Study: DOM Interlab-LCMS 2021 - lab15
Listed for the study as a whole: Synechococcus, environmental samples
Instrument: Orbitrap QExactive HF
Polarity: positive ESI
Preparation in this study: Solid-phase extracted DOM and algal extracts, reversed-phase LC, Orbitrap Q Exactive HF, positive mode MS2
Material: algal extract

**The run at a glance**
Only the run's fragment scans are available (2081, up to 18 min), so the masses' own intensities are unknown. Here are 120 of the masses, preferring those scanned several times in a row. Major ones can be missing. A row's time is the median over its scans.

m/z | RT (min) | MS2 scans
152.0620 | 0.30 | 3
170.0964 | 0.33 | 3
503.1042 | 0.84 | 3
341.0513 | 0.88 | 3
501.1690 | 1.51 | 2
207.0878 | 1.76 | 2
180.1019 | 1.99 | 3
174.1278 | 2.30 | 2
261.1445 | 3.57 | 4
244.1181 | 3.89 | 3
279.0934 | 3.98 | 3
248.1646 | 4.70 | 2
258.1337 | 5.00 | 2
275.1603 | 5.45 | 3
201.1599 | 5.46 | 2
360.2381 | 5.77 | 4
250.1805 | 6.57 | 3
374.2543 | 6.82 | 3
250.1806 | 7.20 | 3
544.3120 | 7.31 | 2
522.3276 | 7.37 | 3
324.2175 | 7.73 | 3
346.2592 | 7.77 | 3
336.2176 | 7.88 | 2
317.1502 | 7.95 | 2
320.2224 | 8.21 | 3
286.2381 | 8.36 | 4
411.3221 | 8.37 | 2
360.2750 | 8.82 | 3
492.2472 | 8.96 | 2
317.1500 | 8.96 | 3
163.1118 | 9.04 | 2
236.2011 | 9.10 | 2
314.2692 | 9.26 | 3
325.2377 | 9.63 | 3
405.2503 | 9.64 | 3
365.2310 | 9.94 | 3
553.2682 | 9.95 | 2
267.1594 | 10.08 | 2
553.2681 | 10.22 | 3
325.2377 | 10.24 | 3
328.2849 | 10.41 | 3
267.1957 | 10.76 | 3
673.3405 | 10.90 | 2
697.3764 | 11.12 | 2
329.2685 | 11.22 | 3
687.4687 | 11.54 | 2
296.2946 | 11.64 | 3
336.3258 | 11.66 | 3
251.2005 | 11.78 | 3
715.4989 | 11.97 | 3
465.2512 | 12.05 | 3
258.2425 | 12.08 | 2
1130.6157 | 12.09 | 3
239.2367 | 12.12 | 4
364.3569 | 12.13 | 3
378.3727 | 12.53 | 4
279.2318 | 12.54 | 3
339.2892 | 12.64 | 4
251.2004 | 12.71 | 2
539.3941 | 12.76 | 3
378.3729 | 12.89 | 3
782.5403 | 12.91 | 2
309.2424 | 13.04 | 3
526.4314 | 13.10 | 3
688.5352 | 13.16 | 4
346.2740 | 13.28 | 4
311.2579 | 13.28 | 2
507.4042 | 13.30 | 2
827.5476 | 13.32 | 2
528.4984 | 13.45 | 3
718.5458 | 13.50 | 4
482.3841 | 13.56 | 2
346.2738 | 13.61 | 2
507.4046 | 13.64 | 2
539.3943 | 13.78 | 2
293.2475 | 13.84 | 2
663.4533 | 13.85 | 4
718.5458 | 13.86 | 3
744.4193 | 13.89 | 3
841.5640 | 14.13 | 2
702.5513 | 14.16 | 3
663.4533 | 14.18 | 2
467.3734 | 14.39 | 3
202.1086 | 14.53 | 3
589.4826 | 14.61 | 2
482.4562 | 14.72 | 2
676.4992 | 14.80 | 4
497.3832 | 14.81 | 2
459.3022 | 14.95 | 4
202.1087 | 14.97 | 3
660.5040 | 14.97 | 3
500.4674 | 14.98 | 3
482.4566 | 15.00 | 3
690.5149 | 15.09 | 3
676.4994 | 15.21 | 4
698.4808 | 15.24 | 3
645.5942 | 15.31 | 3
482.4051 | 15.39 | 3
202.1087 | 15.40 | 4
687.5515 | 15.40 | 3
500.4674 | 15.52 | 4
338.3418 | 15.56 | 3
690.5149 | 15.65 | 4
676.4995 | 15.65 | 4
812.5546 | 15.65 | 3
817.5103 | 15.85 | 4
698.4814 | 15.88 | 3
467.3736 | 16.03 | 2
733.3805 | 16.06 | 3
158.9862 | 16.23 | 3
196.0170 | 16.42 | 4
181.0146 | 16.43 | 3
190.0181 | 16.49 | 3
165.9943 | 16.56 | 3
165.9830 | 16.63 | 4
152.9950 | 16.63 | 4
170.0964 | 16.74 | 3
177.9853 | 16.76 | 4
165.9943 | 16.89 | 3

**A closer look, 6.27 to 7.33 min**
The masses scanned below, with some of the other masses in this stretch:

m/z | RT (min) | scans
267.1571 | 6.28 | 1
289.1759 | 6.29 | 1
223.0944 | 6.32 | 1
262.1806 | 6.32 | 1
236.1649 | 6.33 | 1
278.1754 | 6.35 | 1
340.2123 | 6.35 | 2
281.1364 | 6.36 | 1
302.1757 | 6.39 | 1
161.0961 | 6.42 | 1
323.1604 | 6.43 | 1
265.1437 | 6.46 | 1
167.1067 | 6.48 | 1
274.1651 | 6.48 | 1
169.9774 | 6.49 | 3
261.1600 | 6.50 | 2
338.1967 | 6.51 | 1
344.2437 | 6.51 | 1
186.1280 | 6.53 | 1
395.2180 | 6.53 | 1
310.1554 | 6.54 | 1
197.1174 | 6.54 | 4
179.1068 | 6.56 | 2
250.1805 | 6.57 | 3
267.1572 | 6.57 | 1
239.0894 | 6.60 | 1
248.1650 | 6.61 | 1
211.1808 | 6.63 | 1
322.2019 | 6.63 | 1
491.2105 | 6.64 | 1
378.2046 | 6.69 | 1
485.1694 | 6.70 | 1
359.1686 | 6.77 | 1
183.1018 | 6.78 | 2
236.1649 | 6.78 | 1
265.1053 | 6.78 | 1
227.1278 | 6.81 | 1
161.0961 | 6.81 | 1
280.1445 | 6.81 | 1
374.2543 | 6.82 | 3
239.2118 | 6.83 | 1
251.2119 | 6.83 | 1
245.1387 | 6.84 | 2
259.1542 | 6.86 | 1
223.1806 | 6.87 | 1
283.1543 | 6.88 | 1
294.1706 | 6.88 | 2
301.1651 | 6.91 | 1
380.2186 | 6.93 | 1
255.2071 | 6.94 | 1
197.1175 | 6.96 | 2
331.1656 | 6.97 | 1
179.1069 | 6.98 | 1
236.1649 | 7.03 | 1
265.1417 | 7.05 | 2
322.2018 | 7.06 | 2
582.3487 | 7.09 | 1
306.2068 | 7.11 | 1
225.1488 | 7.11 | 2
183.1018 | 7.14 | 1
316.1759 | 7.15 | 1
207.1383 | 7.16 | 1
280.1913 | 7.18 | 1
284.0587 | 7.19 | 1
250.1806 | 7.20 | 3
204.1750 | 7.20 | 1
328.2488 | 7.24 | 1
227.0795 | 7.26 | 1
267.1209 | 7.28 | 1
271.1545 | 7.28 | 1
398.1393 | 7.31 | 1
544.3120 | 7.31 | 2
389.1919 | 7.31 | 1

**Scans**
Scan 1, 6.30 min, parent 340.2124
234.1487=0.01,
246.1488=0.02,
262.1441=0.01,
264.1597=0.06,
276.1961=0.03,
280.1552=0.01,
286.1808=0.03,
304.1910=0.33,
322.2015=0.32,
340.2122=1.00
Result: Likely formula C18H29NO5 ([M+H]+, ion C18H30NO5+). Estimated probability 0.97.

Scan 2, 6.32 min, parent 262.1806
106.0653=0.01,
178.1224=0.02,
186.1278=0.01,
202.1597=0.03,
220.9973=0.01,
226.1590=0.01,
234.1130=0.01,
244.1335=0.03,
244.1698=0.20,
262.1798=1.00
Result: Composition C16H24NO2+; not identified further. Estimated probability 1.00.

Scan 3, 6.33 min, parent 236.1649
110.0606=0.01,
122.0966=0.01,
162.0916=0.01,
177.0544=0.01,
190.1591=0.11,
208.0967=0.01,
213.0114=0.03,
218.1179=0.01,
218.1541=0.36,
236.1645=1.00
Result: Likely formula C14H21NO2 ([M+H]+, ion C14H22NO2+). Estimated probability 0.99. Class: Pyridines and derivatives.

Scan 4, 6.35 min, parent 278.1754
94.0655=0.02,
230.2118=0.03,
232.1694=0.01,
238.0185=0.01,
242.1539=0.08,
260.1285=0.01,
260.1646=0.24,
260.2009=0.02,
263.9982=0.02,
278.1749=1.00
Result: Likely formula C16H23NO3 ([M+H]+, ion C16H24NO3+). Estimated probability 0.89.
Structure candidates for C16H23NO3 [M+H]+, most likely first:
10-anilino-10-oxodecanoic acid, O=C(O)CCCCCCCCC(=O)Nc1ccccc1 0.15
none of these 0.85

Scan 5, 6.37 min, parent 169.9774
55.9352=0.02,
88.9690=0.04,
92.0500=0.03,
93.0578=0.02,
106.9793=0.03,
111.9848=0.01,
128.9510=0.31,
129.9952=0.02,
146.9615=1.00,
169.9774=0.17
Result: Likely inorganic or metal-containing ion. Estimated probability 0.80.

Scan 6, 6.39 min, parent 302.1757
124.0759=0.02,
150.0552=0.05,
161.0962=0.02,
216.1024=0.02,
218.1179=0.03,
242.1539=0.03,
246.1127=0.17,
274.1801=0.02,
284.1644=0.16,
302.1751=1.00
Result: Likely formula C18H23NO3 ([M+H]+, ion C18H24NO3+). Estimated probability 0.95.

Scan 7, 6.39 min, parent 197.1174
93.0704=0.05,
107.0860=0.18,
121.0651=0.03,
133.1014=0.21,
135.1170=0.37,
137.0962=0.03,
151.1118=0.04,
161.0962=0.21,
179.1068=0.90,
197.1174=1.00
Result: Neutral formula C11H16O3 ([M+H]+); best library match Loliolide, SMILES CC1(C)CC(O)CC2(C)OC(=O)C=C12. (Organoheterocyclic compounds > Benzofurans)

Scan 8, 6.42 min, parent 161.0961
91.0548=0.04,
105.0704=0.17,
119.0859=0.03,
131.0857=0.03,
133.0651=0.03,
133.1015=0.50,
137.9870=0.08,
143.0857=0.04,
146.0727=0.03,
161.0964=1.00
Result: Composition C11H13O+; not identified further. May be an in-source fragment. Estimated probability 1.00.

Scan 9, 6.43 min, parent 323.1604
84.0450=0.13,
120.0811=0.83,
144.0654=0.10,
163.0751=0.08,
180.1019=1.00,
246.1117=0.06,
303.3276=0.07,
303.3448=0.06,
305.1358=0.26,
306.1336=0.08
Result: Likely formula C16H22N2O5 ([M+H]+, ion C16H23N2O5+). Estimated probability 0.96. Class: Carboxylic acids and derivatives.
Structure candidates for C16H22N2O5 [M+H]+, most likely first:
COC(=O)C(N)CCC(=O)NC(Cc1ccccc1)C(=O)OC (in silico) 0.19
none of these 0.81

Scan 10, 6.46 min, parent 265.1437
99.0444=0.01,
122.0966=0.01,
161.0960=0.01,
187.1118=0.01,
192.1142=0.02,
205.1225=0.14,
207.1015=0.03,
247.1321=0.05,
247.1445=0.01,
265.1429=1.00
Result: Likely formula C15H20O4 ([M+H]+, ion C15H21O4+). Estimated probability 0.78.
Structure candidates for C15H20O4 [M+H]+, most likely first:
Gamma-CEHC, Cc1c(O)cc2c(c1C)OC(C)(CCC(=O)O)CC2 0.17
none of these 0.83

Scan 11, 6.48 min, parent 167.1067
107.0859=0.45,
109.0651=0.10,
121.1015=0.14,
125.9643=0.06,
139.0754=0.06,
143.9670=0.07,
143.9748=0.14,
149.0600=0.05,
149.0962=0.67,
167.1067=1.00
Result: Composition C10H15O2+; not identified further. Estimated probability 1.00.

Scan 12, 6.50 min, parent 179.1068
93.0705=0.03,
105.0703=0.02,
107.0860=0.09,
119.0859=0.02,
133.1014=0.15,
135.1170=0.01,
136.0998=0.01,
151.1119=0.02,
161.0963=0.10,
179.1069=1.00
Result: Composition C11H15O2+; not identified further. Estimated probability 1.00.

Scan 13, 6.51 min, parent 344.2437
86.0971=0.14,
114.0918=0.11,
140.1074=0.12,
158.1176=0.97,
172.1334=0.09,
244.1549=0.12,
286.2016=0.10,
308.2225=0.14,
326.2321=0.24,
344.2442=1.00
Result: Composition C18H34NO5+; not identified further. Estimated probability 0.99.

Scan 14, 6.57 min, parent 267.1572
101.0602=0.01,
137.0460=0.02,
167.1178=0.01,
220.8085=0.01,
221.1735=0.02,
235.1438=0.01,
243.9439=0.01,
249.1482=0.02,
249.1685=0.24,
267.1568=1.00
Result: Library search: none. No confident formula. Fragments with one fitting formula: 137.0460 C5H5N4O+, 101.0602 C5H9O2+.

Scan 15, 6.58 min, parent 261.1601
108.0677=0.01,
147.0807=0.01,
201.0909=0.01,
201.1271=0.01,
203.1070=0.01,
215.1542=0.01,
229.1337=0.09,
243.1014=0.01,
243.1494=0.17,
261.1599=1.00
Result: Composition C15H21N2O2+; not identified further. Estimated probability 0.96.

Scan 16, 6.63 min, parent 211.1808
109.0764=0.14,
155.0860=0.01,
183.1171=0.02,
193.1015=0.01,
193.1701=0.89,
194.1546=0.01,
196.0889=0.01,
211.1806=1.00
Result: Composition C12H23N2O+; not identified further. Estimated probability 0.93.

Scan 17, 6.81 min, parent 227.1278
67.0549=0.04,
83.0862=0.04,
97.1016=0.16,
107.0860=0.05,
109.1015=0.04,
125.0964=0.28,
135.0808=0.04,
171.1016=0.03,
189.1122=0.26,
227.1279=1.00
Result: Composition C12H19O4+; not identified further. Estimated probability 0.99.

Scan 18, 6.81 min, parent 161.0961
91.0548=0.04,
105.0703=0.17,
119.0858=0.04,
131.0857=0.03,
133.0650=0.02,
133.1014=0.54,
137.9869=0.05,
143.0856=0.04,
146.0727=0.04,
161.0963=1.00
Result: Composition C11H13O+; not identified further. May be an in-source fragment. Estimated probability 1.00.

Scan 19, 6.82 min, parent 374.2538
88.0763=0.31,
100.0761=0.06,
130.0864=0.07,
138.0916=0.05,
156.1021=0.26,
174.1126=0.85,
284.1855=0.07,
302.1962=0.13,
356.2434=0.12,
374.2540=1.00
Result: Likely formula C19H35NO6 ([M+H]+, ion C19H36NO6+). Estimated probability 0.82.

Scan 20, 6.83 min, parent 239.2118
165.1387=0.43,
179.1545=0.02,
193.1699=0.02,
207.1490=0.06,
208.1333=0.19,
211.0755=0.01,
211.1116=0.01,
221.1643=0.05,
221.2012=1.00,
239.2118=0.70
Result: Likely formula C14H26N2O ([M+H]+, ion C14H27N2O+). Estimated probability 0.84.

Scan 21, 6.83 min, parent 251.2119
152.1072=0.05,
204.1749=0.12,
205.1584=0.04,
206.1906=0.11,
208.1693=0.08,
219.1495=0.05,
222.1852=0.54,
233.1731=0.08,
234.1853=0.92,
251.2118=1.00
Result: Composition C15H27N2O+; not identified further. Estimated probability 0.95.

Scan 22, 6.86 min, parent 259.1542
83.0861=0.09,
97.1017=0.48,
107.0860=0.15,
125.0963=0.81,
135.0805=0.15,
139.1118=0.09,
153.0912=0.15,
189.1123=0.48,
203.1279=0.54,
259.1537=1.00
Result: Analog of Diethyl 2-methyl-3-oxosuccinate (CCOC(=O)C(=O)C(C)C(=O)OCC); mass difference +56.0626, +C4H8. That gives C13H22O5 ([M+H]+). The link is tentative.

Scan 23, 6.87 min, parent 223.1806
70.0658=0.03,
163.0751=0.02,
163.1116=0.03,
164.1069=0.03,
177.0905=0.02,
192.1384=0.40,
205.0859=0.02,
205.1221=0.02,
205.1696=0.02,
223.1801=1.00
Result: Likely formula C13H22N2O ([M+H]+, ion C13H23N2O+). Estimated probability 0.92.

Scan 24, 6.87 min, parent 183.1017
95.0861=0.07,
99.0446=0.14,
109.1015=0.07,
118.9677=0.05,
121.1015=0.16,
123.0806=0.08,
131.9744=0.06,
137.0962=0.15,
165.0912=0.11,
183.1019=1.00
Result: Likely formula C10H14O3 ([M+H]+, ion C10H15O3+). Estimated probability 0.77.

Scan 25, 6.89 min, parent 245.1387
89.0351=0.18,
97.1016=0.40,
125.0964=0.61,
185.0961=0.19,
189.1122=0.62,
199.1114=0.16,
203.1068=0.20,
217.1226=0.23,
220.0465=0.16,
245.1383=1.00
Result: Composition C12H21O5+; not identified further. Estimated probability 0.90.

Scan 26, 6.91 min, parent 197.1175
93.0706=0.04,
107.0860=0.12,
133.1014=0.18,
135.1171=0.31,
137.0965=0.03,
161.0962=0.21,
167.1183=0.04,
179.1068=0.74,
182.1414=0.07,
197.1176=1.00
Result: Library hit: Loliolide; C11H16O3; [M+H]+; CC1(C)CC(O)CC2(C)OC(=O)C=C12. Compound class: Organoheterocyclic compounds / Benzofurans.

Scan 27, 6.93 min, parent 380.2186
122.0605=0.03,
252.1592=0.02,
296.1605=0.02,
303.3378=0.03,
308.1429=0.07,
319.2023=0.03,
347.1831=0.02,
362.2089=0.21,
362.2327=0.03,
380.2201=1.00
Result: Ion formula probably C19H30N3O5+. Estimated probability 0.51.

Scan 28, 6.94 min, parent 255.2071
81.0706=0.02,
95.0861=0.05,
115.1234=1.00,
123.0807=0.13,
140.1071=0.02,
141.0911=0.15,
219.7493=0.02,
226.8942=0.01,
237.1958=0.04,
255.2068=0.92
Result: Composition C14H27N2O2+; not identified further. Estimated probability 0.99.

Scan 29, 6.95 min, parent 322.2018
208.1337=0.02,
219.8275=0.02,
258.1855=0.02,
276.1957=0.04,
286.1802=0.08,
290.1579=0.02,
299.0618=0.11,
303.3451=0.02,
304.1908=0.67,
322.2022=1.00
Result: Likely formula C18H27NO4 ([M+H]+, ion C18H28NO4+). Estimated probability 0.94.

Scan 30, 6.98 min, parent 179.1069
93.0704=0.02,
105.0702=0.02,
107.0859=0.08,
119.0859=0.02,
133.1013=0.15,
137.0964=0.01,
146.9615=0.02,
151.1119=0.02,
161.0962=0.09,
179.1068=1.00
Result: Composition C11H15O2+; not identified further. Estimated probability 1.00.

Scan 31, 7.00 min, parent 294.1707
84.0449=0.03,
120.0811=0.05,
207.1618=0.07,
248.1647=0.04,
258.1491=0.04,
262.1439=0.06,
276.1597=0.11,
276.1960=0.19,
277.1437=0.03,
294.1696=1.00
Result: Ion formula probably C16H24NO4+. This scan alone may not settle the call. Estimated probability 0.81.

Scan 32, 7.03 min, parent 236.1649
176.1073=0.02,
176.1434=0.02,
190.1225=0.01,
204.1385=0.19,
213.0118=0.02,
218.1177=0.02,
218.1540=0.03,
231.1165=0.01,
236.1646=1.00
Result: Composition C14H22NO2+; not identified further. Estimated probability 0.99.

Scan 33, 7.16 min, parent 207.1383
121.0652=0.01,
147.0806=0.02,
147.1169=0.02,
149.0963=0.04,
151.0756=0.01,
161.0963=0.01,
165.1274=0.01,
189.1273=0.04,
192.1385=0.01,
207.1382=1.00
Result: Composition C13H19O2+; not identified further. Estimated probability 1.00.

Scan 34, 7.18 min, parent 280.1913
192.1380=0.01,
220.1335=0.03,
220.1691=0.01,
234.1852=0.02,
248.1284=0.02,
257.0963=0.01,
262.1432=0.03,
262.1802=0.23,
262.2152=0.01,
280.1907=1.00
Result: Likely formula C16H25NO3 ([M+H]+, ion C16H26NO3+). Estimated probability 0.82.

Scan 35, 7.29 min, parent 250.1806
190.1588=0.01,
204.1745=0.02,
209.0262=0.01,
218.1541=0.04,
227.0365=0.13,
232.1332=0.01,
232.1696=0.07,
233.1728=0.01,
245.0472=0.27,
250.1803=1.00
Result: Ion formula probably C15H24NO2+. This scan alone may not settle the call.

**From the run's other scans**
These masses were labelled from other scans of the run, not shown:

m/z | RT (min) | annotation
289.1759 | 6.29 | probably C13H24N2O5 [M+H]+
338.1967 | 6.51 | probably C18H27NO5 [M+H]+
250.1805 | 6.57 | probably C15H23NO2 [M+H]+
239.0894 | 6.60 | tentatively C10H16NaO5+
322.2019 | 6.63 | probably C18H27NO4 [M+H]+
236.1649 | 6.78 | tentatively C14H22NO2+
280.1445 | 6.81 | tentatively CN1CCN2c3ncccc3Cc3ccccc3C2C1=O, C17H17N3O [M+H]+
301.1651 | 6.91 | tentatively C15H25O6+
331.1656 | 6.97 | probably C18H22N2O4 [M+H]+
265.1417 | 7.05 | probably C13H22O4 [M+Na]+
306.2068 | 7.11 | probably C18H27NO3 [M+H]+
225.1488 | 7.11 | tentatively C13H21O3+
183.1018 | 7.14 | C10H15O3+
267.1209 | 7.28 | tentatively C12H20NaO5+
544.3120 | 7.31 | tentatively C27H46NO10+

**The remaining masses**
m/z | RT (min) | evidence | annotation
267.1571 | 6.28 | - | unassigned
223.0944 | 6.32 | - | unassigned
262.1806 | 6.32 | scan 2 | C16H24NO2+
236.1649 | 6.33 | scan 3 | probably C14H21NO2 [M+H]+
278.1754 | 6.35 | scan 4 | probably C16H23NO3 [M+H]+
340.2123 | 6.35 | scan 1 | probably C18H29NO5 [M+H]+
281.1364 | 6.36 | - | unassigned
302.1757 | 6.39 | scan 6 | probably C18H23NO3 [M+H]+
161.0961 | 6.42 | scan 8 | C11H13O+
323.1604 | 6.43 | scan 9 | probably C16H22N2O5 [M+H]+
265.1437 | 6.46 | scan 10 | probably C15H20O4 [M+H]+
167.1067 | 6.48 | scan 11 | C10H15O2+
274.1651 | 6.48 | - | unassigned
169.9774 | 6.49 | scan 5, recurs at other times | probably an inorganic or metal-containing ion (perhaps background, or a peak's tail)
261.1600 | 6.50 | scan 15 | C15H21N2O2+
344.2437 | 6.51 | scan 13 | C18H34NO5+
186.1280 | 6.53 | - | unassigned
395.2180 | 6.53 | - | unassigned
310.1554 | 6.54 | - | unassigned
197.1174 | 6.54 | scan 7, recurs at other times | putatively Loliolide, C11H16O3 [M+H]+ (perhaps background, or a peak's tail)
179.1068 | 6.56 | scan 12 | C11H15O2+
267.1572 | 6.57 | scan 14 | unassigned
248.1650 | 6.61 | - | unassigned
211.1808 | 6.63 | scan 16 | C12H23N2O+
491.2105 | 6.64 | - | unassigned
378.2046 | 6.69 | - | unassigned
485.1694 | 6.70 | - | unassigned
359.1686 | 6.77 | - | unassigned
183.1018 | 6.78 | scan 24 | probably C10H14O3 [M+H]+
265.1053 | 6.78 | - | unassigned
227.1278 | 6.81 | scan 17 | C12H19O4+
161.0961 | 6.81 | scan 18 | C11H13O+
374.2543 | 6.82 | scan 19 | probably C19H35NO6 [M+H]+
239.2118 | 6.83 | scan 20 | probably C14H26N2O [M+H]+
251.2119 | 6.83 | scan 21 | C15H27N2O+
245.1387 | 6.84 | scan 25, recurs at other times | C12H21O5+ (perhaps background, or a peak's tail)
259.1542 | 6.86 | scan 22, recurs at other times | probably C13H22O5 [M+H]+ (perhaps background, or a peak's tail)
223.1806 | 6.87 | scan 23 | probably C13H22N2O [M+H]+
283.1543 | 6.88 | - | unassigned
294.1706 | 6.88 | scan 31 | tentatively C16H24NO4+
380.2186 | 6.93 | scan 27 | tentatively C19H30N3O5+
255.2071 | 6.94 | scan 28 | C14H27N2O2+
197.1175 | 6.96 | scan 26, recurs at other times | putatively Loliolide, C11H16O3 [M+H]+ (perhaps background, or a peak's tail)
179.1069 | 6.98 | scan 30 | C11H15O2+
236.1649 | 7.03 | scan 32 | C14H22NO2+
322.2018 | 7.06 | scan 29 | probably C18H27NO4 [M+H]+
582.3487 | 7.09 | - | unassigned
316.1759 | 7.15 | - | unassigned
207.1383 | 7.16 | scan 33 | C13H19O2+
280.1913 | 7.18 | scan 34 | probably C16H25NO3 [M+H]+
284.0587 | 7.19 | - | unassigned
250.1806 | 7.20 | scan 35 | tentatively C15H24NO2+
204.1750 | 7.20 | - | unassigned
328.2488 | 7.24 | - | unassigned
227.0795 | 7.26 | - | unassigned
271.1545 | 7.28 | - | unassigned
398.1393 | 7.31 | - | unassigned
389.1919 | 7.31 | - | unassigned